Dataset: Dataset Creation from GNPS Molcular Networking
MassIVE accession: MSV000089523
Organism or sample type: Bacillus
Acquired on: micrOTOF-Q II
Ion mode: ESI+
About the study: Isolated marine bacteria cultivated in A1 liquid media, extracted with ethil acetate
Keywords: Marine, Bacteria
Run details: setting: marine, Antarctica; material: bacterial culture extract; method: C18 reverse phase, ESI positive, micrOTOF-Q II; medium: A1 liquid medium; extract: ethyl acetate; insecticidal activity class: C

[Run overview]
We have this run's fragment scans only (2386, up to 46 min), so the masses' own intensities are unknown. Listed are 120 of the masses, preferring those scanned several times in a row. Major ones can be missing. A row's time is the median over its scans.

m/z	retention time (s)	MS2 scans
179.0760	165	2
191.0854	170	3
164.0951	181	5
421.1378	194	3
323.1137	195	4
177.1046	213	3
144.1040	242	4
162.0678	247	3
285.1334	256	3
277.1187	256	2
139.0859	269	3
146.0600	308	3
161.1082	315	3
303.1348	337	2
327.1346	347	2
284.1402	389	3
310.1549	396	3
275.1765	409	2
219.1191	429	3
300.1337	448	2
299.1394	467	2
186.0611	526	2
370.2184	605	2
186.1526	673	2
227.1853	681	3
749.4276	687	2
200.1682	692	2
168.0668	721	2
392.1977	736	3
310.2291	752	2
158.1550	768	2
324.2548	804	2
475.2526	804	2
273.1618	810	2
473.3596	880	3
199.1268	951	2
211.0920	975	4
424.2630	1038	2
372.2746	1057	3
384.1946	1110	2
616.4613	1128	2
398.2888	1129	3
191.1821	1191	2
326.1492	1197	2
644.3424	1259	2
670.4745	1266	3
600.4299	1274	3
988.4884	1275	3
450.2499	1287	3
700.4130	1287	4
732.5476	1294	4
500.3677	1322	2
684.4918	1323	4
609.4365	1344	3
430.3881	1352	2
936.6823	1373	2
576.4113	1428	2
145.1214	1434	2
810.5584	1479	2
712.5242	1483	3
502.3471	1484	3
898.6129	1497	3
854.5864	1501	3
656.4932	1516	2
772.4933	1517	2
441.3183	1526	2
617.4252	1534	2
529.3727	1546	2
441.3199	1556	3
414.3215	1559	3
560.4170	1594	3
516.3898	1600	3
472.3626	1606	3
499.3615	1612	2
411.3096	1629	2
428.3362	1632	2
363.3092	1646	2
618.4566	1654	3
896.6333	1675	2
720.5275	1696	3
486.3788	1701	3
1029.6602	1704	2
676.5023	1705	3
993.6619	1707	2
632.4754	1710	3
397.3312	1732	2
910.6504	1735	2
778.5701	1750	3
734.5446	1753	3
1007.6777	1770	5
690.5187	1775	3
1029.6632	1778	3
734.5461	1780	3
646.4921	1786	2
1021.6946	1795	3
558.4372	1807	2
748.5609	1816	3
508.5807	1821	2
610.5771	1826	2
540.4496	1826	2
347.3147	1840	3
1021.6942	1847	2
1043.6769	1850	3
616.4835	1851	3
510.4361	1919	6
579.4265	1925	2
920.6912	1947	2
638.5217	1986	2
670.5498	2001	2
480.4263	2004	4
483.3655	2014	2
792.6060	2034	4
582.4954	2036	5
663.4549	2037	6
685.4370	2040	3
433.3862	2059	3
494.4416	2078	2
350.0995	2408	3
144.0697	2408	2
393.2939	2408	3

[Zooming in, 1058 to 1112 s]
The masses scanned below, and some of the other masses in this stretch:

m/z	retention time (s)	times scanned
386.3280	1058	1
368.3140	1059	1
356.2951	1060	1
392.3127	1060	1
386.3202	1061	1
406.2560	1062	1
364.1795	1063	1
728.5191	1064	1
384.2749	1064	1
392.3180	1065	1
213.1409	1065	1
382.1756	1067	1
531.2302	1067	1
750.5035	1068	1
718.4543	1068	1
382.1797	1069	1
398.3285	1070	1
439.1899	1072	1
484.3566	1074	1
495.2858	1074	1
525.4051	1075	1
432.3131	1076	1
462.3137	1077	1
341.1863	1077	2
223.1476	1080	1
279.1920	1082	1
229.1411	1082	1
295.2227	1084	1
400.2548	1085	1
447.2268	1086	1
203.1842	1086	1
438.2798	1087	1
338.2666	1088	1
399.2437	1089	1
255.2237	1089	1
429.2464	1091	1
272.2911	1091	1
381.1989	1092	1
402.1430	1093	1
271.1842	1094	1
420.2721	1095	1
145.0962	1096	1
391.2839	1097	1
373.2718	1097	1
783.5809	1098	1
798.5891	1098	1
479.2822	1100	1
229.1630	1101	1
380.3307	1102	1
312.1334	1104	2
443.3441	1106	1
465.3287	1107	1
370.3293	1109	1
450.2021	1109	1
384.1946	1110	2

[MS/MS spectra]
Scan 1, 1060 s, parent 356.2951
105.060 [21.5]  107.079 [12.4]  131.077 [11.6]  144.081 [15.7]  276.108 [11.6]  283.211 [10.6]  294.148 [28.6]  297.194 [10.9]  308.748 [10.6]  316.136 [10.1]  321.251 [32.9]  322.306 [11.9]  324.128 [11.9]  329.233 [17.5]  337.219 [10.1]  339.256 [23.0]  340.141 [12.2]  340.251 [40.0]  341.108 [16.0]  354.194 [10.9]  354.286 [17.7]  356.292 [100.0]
Ion formula probably C24H38NO+. This scan alone may not settle the call. Much of the strong signal is not assigned to this ion.

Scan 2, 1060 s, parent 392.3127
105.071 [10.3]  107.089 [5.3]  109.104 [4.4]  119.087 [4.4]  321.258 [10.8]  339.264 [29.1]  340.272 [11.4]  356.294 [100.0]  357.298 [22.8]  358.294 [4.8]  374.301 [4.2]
Ion C24H42NO3+, likely [M+H]+ of C24H41NO3; structure open. Class: Steroids and steroid derivatives.
Candidates for C24H41NO3 [M+H]+, with the chance of each:
  CC(CCC(N)=O)C1CCC2C3CCC4CC(O)CCC4(C)C3CC(O)C12C 0.18
  CC(CCC(N)=O)C1CCC2C3C(O)CC4CC(O)CCC4(C)C3CCC12C 0.11
  CC(CCC(N)=O)C1CCC2C3CC(O)C4CC(O)CCC4(C)C3CCC12C (in silico) 0.04
  other 0.67
Peak formulas, by exact mass:
  374.301 C24H40NO2+ (loss of H2O)
  356.294 C24H38NO+ (loss of 2 H2O)
  339.264 C24H35O+ (loss of 2 H2O + NH3)
  321.258 C24H33+
  119.087 C9H11+
  105.071 C8H9+

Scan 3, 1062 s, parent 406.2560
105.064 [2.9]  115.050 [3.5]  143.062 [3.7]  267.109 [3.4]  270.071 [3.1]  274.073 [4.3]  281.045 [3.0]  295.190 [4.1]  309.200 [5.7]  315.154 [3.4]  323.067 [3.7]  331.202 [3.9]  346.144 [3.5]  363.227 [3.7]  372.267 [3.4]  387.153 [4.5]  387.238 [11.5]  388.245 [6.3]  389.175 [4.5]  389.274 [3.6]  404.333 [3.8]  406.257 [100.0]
Mass differences fit H2O to 388.245, H2S to 372.267.

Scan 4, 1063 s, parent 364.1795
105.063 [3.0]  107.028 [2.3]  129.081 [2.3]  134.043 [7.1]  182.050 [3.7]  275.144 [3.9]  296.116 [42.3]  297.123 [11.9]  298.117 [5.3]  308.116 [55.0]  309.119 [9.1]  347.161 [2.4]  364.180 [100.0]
Mass differences fit C4H8 to 308.116, C5H8 to 296.116.

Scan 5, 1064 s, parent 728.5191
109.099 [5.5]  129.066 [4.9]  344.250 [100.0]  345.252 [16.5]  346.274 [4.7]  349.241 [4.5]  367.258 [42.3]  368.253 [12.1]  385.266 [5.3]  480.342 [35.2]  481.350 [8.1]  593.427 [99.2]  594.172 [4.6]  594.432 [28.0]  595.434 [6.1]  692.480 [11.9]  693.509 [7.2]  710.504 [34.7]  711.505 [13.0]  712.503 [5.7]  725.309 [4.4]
Candidate ion formulas, none certain: C40H75NO8P+ 0.17. Mass differences fit H2O to 710.504.

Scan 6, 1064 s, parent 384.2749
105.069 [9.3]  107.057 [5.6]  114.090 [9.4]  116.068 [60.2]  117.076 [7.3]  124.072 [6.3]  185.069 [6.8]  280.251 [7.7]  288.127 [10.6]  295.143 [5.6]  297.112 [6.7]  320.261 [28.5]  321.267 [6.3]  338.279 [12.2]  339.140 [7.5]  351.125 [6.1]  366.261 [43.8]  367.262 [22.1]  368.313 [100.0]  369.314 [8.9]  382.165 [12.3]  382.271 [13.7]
Mass differences fit H2O to 366.261. Fragments with one fitting formula: 116.068 C5H10NO2+.

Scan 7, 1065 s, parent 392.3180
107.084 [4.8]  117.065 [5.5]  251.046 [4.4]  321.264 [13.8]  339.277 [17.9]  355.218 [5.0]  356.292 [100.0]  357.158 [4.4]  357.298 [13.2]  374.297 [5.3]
Ion formula probably C24H42NO3+.
Candidates for C24H41NO3 [M+H]+, with the chance of each:
  CC(CCC(N)=O)C1CCC2C3CCC4CC(O)CCC4(C)C3CC(O)C12C 0.29
  CC(CCC(N)=O)C1CCC2C3C(O)CC4CC(O)CCC4(C)C3CCC12C 0.11
  other 0.60
Peak formulas, by exact mass:
  356.292 C24H38NO+ (loss of 2 H2O)
  107.084 C8H11+

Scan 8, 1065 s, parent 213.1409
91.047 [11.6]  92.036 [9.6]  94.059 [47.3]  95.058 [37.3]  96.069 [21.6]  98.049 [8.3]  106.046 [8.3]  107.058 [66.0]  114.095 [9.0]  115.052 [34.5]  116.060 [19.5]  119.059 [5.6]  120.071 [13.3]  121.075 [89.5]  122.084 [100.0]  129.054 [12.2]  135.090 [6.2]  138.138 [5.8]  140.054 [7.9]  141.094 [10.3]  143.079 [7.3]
Ion formula probably C14H17N2+. This scan alone may not settle the call.
Peak formulas, by exact mass:
  135.090 C8H11N2+ (loss of C6H6)
  121.075 C7H9N2+ (loss of C7H8)
  119.059 C7H7N2+ (loss of C7H10)
  115.052 C9H7+ (loss of C5H10N2)
  107.058 C6H7N2+
  95.058 C5H7N2+

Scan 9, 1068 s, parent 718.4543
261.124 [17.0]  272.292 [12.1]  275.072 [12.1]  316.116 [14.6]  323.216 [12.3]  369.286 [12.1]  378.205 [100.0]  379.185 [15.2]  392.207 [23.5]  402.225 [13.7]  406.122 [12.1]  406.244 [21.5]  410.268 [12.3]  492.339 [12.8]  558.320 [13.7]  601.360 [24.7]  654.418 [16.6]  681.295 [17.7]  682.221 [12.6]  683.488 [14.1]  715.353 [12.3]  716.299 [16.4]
Candidate ion formulas, none certain: C40H64NO10+ 0.16.

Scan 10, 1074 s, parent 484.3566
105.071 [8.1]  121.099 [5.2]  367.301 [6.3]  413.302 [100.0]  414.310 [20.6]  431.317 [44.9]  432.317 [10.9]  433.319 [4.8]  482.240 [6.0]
Candidate ion formulas, none certain: C27H51NO4P+ 0.71. Top candidate: [M+H]+ of C27H50NO4P. If C27H51NO4P+: peaks explained: 432.317 C23H47NO4P+, 414.310 C23H45NO3P+, 367.301 C26H39O+, 121.099 C9H13+, 105.071 C8H9+.

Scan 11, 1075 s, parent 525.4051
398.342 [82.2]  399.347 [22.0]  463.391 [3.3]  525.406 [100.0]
Candidate ion formulas, none certain: C33H53N2O3+ 0.12.

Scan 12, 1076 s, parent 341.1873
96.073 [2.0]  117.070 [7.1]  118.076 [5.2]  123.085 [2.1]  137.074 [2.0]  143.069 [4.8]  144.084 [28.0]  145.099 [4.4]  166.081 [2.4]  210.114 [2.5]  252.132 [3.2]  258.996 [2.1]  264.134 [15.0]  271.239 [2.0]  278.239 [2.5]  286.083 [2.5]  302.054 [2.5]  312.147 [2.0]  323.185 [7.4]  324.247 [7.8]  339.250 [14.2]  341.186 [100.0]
Ion formula probably C20H25N2O3+.

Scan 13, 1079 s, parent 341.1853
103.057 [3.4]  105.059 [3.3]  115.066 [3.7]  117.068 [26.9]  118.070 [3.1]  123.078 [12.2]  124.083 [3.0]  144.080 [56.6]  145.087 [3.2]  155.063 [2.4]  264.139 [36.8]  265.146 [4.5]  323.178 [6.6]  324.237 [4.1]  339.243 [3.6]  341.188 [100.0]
Ion C20H25N2O3+, likely [M+H]+ of C20H24N2O3; structure open. Class: Indoles and derivatives.
Peak formulas, by exact mass:
  341.188 C20H25N2O3+ (precursor)
  264.139 C18H18NO+ (loss of C2H7NO2)
  145.087 C7H13O3+
  144.080 C10H10N+
  123.078 C8H11O+
  117.068 C9H9+

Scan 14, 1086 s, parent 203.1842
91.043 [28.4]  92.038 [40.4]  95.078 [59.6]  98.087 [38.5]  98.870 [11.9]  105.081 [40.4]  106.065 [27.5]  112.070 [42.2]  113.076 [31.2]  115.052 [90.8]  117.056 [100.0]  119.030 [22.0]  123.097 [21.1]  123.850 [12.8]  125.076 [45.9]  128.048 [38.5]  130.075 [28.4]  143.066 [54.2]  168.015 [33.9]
Ion formula probably C12H27S+. This scan alone may not settle the call. Much of the strong signal is not assigned to this ion.

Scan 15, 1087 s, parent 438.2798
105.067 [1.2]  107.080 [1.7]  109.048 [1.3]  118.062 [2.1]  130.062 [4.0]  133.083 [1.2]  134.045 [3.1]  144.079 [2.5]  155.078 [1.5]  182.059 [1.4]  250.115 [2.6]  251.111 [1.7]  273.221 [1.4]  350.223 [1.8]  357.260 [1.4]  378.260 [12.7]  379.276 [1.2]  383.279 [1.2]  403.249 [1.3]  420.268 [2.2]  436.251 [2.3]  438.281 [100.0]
Mass differences fit H2O to 420.268, C2H4O2 to 378.260.

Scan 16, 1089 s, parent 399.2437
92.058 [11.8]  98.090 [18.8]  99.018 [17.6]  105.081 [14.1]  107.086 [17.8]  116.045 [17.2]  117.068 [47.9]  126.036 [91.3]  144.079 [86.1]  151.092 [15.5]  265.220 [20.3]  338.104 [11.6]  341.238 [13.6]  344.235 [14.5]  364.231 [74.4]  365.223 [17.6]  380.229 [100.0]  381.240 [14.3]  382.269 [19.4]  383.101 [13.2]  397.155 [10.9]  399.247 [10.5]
Fragments with one fitting formula: 107.086 C8H11+.

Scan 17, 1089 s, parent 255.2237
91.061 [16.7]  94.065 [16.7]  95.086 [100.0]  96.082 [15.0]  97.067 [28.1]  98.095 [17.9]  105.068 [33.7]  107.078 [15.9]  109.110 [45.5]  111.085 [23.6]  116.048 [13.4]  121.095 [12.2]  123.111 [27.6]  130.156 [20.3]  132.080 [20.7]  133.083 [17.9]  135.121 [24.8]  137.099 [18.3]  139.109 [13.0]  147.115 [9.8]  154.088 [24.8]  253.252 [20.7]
Not annotated.

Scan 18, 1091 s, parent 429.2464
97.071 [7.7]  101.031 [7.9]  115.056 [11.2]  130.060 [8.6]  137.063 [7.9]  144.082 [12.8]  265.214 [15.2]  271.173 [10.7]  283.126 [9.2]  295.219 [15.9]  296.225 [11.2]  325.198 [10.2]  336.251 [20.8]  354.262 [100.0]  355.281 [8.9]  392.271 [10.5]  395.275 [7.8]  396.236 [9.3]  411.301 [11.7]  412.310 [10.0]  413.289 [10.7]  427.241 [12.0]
Unknown.

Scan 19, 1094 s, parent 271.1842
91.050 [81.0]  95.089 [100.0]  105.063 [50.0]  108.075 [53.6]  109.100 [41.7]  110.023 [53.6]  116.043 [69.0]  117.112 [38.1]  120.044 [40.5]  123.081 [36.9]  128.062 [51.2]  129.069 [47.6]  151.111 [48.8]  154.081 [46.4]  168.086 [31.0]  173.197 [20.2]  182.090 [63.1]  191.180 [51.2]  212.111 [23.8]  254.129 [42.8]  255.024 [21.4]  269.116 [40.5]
Mass differences fit C3H9N to 212.111. Fragments with one fitting formula: 117.112 C4H13N4+.

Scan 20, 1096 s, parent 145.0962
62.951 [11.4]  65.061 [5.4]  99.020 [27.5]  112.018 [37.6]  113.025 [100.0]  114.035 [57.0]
Ion formula probably C6H13N2O2+. Much of the strong signal is not assigned to this ion.

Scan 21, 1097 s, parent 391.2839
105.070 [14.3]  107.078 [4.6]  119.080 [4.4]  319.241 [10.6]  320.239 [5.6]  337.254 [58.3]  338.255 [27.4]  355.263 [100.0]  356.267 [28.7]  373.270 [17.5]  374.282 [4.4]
Composition C24H39O4+; not identified further. Possibly formed in the source.
Peak formulas, by exact mass:
  373.270 C24H37O3+ (loss of H2O)
  355.263 C24H35O2+ (loss of 2 H2O)
  337.254 C24H33O+ (loss of 3 H2O)
  319.241 C24H31+
  105.070 C8H9+

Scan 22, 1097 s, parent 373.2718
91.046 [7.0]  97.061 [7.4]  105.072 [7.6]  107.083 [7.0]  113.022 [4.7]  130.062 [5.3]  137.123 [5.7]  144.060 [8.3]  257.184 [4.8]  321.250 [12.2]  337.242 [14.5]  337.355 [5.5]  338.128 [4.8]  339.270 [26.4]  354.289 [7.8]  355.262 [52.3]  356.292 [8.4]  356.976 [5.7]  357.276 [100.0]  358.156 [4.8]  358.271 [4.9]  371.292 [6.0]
Composition C24H37O3+; not identified further. This scan alone may not settle the call.

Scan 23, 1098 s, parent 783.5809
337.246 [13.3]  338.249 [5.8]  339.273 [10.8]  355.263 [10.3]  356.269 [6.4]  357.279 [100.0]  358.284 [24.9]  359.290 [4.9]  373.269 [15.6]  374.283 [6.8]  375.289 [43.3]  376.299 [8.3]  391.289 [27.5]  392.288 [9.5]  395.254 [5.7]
Tentatively CC(CCC(=O)O)C1CCC2C3C(O)CC4CC(OC(=O)CCC(C)C5CCC6C7C(O)CC8CC(O)CCC8(C)C7CC(O)C56C)CCC4(C)C3CCC12C or a related isomer (C48H78O8, [M+H]+).
Candidates for C48H78O8 [M+H]+, with the chance of each:
  CC(CCC(=O)O)C1CCC2C3C(O)CC4CC(OC(=O)CCC(C)C5CCC6C7C(O)CC8CC(O)CCC8(C)C7CC(O)C56C)CCC4(C)C3CCC12C 0.20
  CC(CCC(=O)OC1CCC2(C)C(C1)CC(O)C1C2CC(O)C2(C)C(C(C)CCC(=O)O)CCC12)C1CCC2C3CCC4CC(O)CCC4(C)C3CC(O)C12C 0.10
  CC(CCC(=O)OC1CCC2(C)C(C1)CC(O)C1C2CC(O)C2(C)C(C(C)CCC(=O)O)CCC12)C1CCC2C3C(O)CC4CC(O)CCC4(C)C3CCC12C 0.07
  other 0.63
Peak formulas, by exact mass:
  395.254 C26H35O3+
  375.289 C24H39O3+
  373.269 C24H37O3+
  357.279 C24H37O2+
  355.263 C24H35O2+

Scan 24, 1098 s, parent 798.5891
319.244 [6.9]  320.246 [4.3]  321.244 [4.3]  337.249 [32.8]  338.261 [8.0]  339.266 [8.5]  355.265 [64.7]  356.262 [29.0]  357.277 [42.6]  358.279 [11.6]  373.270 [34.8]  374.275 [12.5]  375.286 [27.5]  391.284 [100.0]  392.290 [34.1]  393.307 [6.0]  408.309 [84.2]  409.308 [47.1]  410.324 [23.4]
Ion formula probably C48H80NO8+. Another ion of the same compound would help confirm this.
Peak formulas, by exact mass:
  410.324 C24H44NO4+
  409.308 C28H41O2+
  408.309 C24H42NO4+
  391.284 C24H39O4+
  375.286 C24H39O3+
  373.270 C24H37O3+
  357.277 C24H37O2+
  355.265 C24H35O2+
  339.266 C24H35O+
  337.249 C24H33O+

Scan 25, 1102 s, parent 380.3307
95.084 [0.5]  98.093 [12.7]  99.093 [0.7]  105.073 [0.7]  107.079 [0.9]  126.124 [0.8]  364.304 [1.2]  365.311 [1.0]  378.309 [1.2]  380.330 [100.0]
Fragments with one fitting formula: 107.079 C3H11N2O2+, 99.093 C5H11N2+.

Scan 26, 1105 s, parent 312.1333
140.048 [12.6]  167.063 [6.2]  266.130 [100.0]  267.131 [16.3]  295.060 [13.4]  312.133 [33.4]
Ion C17H18N3O3+, likely [M+H]+ of C17H17N3O3; structure open.
Candidates for C17H17N3O3 [M+H]+, with the chance of each:
  CC(C)C(NC(=O)c1cc2c(cn1)[nH]c1ccccc12)C(=O)O 0.46
  other 0.54
Peak formulas, by exact mass:
  312.133 C17H18N3O3+ (precursor)
  266.130 C16H16N3O+ (loss of CH2O2)
  140.048 C10H6N+

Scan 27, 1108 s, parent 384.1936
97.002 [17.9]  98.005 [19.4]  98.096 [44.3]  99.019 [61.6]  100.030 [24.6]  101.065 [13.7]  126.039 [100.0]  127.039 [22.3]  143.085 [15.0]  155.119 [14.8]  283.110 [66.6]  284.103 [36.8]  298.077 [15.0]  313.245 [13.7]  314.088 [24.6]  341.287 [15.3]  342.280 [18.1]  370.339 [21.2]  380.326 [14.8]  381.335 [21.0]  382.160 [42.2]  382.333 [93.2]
Fragments with one fitting formula: 98.096 C6H12N+.

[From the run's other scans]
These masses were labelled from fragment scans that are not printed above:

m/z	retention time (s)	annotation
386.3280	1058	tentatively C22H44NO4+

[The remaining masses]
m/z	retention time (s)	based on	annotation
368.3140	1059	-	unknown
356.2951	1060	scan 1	tentatively C24H38NO+ (the spectrum may be mixed)
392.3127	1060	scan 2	probably C24H41NO3 [M+H]+
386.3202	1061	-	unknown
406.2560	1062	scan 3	unknown
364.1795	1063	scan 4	unknown
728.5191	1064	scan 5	unknown
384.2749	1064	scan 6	unknown
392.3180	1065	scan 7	tentatively C24H42NO3+
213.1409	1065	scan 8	tentatively C14H17N2+
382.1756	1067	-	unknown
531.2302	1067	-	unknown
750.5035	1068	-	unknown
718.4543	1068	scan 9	unknown
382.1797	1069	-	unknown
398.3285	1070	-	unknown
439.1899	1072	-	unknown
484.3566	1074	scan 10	unknown
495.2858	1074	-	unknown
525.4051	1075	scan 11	unknown
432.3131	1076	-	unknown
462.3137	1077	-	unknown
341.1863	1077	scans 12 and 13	probably C20H24N2O3 [M+H]+
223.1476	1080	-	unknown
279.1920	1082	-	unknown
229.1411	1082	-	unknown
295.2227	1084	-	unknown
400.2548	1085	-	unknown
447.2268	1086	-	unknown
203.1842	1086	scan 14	tentatively C12H27S+ (the spectrum may be mixed)
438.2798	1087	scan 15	unknown
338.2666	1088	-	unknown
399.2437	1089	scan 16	unknown
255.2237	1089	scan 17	unknown
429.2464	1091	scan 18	unknown
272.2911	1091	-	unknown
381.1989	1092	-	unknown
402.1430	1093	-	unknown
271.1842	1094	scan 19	unknown
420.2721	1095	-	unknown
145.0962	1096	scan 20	tentatively C6H13N2O2+ (the spectrum may be mixed)
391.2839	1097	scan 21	C24H39O4+
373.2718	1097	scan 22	probably C24H37O3+
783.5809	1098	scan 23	tentatively CC(CCC(=O)O)C1CCC2C3C(O)CC4CC(OC(=O)CCC(C)C5CCC6C7C(O)CC8CC(O)CCC8(C)C7CC(O)C56C)CCC4(C)C3CCC12C or an isomer, C48H78O8 [M+H]+
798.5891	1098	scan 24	tentatively C48H80NO8+
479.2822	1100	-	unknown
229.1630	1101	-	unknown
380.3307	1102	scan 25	unknown
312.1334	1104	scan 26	probably C17H17N3O3 [M+H]+
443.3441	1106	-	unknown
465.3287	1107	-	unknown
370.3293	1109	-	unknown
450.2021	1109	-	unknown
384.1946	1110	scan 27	unknown